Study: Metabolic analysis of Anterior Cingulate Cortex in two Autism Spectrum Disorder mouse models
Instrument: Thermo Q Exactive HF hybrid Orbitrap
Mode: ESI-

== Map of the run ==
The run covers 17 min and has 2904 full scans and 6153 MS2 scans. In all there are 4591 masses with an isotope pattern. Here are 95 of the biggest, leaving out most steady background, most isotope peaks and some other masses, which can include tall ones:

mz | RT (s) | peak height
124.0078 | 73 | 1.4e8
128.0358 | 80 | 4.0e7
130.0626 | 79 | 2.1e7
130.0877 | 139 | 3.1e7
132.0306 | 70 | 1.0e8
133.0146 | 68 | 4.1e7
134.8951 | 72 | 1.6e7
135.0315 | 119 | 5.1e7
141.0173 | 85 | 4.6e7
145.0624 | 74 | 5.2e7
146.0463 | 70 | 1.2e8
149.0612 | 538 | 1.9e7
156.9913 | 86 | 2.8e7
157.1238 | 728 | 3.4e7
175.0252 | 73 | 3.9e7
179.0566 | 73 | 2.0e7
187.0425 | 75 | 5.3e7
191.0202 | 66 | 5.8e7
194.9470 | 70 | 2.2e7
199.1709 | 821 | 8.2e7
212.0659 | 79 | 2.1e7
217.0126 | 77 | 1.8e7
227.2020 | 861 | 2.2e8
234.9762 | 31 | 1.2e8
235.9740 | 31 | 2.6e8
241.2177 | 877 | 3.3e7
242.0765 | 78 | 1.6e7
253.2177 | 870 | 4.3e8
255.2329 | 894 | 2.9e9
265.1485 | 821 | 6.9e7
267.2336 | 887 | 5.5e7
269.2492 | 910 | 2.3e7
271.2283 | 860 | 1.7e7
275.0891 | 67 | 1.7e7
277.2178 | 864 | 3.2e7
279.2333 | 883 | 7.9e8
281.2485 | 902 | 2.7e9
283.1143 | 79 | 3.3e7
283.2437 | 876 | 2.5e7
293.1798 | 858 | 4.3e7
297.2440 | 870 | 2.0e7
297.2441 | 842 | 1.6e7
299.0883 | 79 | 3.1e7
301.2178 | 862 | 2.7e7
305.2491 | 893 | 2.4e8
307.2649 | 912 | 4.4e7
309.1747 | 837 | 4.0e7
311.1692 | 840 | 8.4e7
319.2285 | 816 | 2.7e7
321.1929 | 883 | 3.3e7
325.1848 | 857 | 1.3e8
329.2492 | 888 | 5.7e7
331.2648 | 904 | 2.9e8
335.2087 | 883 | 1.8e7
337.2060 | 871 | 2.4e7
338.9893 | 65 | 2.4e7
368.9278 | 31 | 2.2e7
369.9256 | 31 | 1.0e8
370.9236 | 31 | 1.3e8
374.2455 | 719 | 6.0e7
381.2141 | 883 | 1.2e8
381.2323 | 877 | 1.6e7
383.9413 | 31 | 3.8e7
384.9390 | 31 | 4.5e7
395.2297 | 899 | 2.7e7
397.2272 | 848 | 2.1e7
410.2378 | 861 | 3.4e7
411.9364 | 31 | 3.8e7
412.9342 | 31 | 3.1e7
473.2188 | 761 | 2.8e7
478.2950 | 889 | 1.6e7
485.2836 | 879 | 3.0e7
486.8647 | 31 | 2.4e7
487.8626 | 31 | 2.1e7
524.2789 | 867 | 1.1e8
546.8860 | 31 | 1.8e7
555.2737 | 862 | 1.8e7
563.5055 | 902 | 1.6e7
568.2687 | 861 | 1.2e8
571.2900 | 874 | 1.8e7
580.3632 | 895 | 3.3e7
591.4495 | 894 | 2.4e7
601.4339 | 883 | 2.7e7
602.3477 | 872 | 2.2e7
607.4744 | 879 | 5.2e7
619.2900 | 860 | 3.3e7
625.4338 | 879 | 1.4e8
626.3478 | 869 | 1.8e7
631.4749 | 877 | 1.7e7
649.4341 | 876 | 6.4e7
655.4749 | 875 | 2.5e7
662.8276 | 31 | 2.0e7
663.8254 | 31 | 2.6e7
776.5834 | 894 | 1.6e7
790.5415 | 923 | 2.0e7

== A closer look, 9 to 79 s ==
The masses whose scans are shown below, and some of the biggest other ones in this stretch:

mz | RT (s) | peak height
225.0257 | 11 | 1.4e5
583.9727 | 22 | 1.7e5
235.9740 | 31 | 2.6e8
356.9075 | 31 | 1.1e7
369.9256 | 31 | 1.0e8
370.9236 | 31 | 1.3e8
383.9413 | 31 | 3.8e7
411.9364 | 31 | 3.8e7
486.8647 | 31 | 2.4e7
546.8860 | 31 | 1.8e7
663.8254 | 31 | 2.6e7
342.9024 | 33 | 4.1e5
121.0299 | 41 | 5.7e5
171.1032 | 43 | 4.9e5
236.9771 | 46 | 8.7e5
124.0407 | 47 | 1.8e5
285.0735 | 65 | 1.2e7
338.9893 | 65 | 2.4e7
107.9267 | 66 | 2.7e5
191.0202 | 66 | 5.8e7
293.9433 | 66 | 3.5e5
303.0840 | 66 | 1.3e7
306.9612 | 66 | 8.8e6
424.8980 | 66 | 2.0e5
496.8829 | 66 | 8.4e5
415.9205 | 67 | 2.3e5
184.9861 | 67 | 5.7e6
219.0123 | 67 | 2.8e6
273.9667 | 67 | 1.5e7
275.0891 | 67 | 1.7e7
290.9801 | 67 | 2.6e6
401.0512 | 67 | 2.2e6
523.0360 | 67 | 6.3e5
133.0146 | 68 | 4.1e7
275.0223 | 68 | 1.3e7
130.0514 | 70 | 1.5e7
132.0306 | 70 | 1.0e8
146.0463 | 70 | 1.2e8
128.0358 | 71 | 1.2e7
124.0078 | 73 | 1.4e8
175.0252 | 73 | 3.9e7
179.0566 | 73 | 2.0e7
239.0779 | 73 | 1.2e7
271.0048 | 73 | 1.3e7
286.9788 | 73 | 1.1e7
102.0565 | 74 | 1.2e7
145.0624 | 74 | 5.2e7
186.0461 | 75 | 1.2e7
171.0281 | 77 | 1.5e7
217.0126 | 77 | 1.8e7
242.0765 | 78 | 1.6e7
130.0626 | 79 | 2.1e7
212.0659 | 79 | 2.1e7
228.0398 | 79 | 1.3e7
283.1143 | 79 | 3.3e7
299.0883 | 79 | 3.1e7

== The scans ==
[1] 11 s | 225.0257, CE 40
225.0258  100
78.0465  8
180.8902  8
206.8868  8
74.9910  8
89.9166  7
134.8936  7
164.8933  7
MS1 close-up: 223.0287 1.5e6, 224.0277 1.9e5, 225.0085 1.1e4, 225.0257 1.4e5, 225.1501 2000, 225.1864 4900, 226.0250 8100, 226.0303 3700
Likely inorganic or metal-containing ion. Confidence 0.65.

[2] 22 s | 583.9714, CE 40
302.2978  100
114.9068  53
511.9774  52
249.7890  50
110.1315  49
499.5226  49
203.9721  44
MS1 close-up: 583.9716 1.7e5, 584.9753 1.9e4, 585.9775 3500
Likely inorganic or metal-containing ion. Confidence 0.65.

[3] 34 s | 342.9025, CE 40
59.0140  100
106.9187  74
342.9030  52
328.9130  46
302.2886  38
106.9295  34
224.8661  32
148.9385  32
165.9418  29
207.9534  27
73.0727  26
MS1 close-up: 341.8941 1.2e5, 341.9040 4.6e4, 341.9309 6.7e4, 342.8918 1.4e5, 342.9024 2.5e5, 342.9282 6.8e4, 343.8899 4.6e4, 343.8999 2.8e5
Likely inorganic or metal-containing ion. Confidence 0.65.

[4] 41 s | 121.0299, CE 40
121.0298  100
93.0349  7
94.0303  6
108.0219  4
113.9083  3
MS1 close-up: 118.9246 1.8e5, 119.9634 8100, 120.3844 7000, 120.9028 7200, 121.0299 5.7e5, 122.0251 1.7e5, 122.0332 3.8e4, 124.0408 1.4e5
Likely formula C7H6O2 ([M-H]-, ion C7H5O2-). Confidence 0.98.
Assigned peaks: m/z 121.0298 C7H5O2- (precursor); m/z 108.0219 C6H4O2-•; m/z 93.0349 C6H5O-
Ranked candidates for C7H6O2 [M-H]-: 2-Hydroxybenzaldehyde, O=Cc1ccccc1O, p=41%; not listed, p=59%

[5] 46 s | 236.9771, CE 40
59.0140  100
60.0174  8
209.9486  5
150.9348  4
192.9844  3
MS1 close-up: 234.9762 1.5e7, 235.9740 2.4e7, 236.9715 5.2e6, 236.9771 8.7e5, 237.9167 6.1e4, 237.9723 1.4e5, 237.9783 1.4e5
Candidate ion formulas, none certain: C7H10BrO4-, score 0.09. The spectrum may be mixed.

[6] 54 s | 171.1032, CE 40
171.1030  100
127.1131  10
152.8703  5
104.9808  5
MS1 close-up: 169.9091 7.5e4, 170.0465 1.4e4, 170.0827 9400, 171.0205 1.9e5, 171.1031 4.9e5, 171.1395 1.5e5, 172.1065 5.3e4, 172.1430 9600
Composition C9H15O3-; not identified further. Confidence 0.98.
Assigned peaks: m/z 171.1030 C9H15O3- (precursor); m/z 127.1131 C8H15O-

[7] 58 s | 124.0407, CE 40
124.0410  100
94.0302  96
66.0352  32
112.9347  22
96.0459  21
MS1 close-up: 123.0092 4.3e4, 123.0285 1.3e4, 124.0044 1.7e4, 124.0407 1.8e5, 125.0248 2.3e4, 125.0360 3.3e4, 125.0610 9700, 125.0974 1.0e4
Likely formula C6H7NO2 ([M-H]-, ion C6H6NO2-). Confidence 0.99.
Assigned peaks: m/z 124.0410 C6H6NO2- (precursor); m/z 96.0459 C5H6NO-; m/z 94.0302 C5H4NO-; m/z 66.0352 C4H4N-
Ranked candidates for C6H7NO2 [M-H]-: 5-(hydroxymethyl)-1H-pyrrole-2-carbaldehyde, O=Cc1ccc(CO)[nH]1, p=24%; 4-(hydroxymethyl)-1H-pyrrole-2-carbaldehyde, O=Cc1cc(CO)c[nH]1, p=13%; 3-(hydroxymethyl)-1H-pyrrole-2-carbaldehyde, O=Cc1[nH]ccc1CO, p=9%; not listed, p=54%

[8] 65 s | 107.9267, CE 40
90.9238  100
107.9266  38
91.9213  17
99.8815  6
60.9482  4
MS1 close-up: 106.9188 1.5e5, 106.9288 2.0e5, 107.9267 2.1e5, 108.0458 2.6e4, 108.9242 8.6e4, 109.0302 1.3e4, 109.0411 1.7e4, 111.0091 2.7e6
Likely inorganic or metal-containing ion. Confidence 0.65.

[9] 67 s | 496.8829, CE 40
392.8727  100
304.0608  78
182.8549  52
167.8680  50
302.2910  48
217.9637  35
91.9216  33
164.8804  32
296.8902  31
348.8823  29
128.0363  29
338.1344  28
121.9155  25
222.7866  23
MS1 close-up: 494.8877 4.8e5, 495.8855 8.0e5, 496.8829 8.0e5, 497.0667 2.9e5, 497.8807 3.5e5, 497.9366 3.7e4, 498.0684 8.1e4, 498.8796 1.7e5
Likely inorganic or metal-containing ion. Confidence 0.65.

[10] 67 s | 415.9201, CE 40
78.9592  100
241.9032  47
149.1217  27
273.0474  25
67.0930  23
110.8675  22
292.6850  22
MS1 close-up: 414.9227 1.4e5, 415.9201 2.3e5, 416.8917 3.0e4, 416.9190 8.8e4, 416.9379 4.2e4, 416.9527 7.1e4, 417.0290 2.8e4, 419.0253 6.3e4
Likely inorganic or metal-containing ion. Confidence 0.65.

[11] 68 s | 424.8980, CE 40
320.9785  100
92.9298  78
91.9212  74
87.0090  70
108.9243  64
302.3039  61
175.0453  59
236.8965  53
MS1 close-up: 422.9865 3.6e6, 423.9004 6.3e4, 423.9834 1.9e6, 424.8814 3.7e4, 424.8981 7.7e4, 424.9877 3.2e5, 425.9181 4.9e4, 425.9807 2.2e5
Likely inorganic or metal-containing ion. Confidence 0.65. The spectrum may be mixed.

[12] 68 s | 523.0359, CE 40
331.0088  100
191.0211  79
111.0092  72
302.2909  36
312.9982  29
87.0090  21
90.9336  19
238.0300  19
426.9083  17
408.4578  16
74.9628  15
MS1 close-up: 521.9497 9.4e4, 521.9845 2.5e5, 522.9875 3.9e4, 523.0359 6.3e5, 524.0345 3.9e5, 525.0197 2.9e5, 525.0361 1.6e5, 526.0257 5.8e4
Not annotated.

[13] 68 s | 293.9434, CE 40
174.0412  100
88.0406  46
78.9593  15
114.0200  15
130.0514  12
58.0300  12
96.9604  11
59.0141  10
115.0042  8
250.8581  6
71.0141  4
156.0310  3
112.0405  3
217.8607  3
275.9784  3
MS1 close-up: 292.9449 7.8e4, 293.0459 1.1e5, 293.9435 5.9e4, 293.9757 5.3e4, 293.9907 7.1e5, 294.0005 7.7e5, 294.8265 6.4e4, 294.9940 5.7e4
No annotation. The spectrum may be mixed.

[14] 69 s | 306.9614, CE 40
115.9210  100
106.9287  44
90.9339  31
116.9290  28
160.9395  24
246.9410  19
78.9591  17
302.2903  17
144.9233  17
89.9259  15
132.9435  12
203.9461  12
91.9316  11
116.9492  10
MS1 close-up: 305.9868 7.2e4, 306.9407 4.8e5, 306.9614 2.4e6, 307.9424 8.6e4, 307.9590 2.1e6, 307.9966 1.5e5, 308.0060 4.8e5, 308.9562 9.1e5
Likely inorganic or metal-containing ion. Confidence 0.80.

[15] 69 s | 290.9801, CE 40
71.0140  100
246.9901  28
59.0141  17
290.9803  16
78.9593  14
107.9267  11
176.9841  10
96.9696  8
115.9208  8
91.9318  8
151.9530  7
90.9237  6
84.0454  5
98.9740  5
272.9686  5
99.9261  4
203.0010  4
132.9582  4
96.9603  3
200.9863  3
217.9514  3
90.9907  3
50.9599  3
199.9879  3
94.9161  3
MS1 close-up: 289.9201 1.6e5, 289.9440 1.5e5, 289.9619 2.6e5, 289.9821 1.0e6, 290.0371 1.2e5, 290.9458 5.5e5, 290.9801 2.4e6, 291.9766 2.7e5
Losses from the precursor: CO2 to 246.9901.

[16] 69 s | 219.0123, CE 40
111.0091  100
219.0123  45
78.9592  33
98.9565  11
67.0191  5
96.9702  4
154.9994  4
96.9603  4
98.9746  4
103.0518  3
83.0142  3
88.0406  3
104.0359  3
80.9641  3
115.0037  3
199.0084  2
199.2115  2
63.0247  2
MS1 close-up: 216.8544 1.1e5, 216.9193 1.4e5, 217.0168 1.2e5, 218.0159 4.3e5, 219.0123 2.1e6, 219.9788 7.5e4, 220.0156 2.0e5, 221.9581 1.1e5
No confident match or formula.

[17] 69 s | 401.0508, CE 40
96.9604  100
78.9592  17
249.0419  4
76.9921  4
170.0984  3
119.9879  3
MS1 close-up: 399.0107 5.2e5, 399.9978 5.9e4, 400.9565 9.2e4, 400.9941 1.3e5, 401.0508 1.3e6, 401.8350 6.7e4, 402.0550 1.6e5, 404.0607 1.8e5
Candidate ion formulas, none certain: C13H22O8PS2-, score 0.09.

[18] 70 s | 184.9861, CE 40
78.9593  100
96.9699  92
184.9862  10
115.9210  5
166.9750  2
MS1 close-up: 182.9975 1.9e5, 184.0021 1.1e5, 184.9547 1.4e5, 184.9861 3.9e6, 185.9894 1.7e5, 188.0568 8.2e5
Tentatively 3-phosphoglyceric acid, O=C(O)C(O)COP(=O)(O)O (C3H7O7P, [M-H]-). Confidence 0.59.
Assigned peaks: m/z 184.9862 C3H6O7P- (precursor); m/z 96.9699 H2O4P-; m/z 78.9593 O3P-
Ranked candidates for C3H7O7P [M-H]-: 3-phosphoglyceric acid, O=C(O)C(O)COP(=O)(O)O, p=59%; 2-phosphoglyceric acid, O=C(O)C(CO)OP(=O)(O)O, p=22%; phosphono 2,3-dihydroxypropanoate, O=C(OP(=O)(O)O)C(O)CO, p=3%; not listed, p=16%

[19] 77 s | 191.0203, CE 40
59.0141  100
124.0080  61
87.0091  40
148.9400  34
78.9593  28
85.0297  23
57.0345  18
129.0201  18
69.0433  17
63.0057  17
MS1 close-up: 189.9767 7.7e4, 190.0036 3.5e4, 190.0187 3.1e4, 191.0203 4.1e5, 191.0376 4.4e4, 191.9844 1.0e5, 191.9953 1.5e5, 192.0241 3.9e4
Composition C6H7O7-; not identified further. Confidence 1.00.
Assigned peaks: m/z 129.0201 C5H5O4-; m/z 87.0091 C3H3O3-; m/z 85.0297 C4H5O2-; m/z 59.0141 C2H3O2-; m/z 57.0345 C3H5O-

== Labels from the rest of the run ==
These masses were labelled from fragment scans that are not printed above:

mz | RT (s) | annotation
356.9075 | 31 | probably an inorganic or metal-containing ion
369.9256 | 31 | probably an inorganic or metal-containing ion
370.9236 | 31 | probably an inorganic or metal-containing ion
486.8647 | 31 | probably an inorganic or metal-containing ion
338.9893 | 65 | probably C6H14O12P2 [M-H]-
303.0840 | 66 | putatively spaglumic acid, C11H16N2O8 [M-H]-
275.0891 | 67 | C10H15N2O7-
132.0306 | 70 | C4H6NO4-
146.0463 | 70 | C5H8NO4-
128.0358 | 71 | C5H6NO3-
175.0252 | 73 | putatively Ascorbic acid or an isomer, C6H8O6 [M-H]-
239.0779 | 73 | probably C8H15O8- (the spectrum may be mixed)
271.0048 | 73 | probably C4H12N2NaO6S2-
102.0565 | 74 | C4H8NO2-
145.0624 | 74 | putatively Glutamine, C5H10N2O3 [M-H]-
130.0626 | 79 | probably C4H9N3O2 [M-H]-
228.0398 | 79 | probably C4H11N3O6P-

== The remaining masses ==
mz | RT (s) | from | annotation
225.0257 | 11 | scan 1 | probably an inorganic or metal-containing ion
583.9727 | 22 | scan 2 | probably an inorganic or metal-containing ion
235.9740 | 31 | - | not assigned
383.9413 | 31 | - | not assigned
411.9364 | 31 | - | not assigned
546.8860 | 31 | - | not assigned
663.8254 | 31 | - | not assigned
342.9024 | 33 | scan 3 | probably an inorganic or metal-containing ion
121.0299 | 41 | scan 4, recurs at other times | probably C7H6O2 [M-H]- (perhaps background, or a peak's tail)
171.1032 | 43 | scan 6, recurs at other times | C9H15O3- (perhaps background, or a peak's tail)
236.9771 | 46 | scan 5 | not assigned
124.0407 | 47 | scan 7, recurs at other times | probably C6H7NO2 [M-H]- (perhaps background, or a peak's tail)
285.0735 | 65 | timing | probably [M-H-H2O]- of the molecule that gives 303.0840 (putatively spaglumic acid)
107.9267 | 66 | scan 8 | probably an inorganic or metal-containing ion
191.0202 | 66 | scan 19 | C6H7O7-
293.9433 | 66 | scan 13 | not assigned
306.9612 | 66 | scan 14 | probably an inorganic or metal-containing ion
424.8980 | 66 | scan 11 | probably an inorganic or metal-containing ion
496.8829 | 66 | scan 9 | probably an inorganic or metal-containing ion
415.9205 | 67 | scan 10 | probably an inorganic or metal-containing ion
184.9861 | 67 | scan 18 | tentatively 3-phosphoglyceric acid, C3H7O7P [M-H]-
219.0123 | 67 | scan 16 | not assigned
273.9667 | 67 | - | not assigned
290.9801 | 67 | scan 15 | not assigned
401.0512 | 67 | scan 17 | not assigned
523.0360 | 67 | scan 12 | not assigned
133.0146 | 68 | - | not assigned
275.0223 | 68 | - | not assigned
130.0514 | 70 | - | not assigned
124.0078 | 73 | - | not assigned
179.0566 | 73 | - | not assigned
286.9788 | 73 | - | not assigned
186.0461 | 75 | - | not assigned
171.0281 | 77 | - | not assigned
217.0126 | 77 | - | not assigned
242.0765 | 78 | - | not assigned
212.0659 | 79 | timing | probably [M-H+CH3COONa]- of the molecule that gives 130.0626 (C4H9N3O2)
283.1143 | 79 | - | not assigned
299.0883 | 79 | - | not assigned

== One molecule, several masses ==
- At 66 s, 2 masses probably come from one molecule, putatively spaglumic acid (C11H16N2O8): 303.0840 [M-H]- and 285.0735 [M-H-H2O]-.
- At 79 s, 2 masses probably come from one molecule, C4H9N3O2: 130.0626 [M-H]- and 212.0659 [M-H+CH3COONa]-.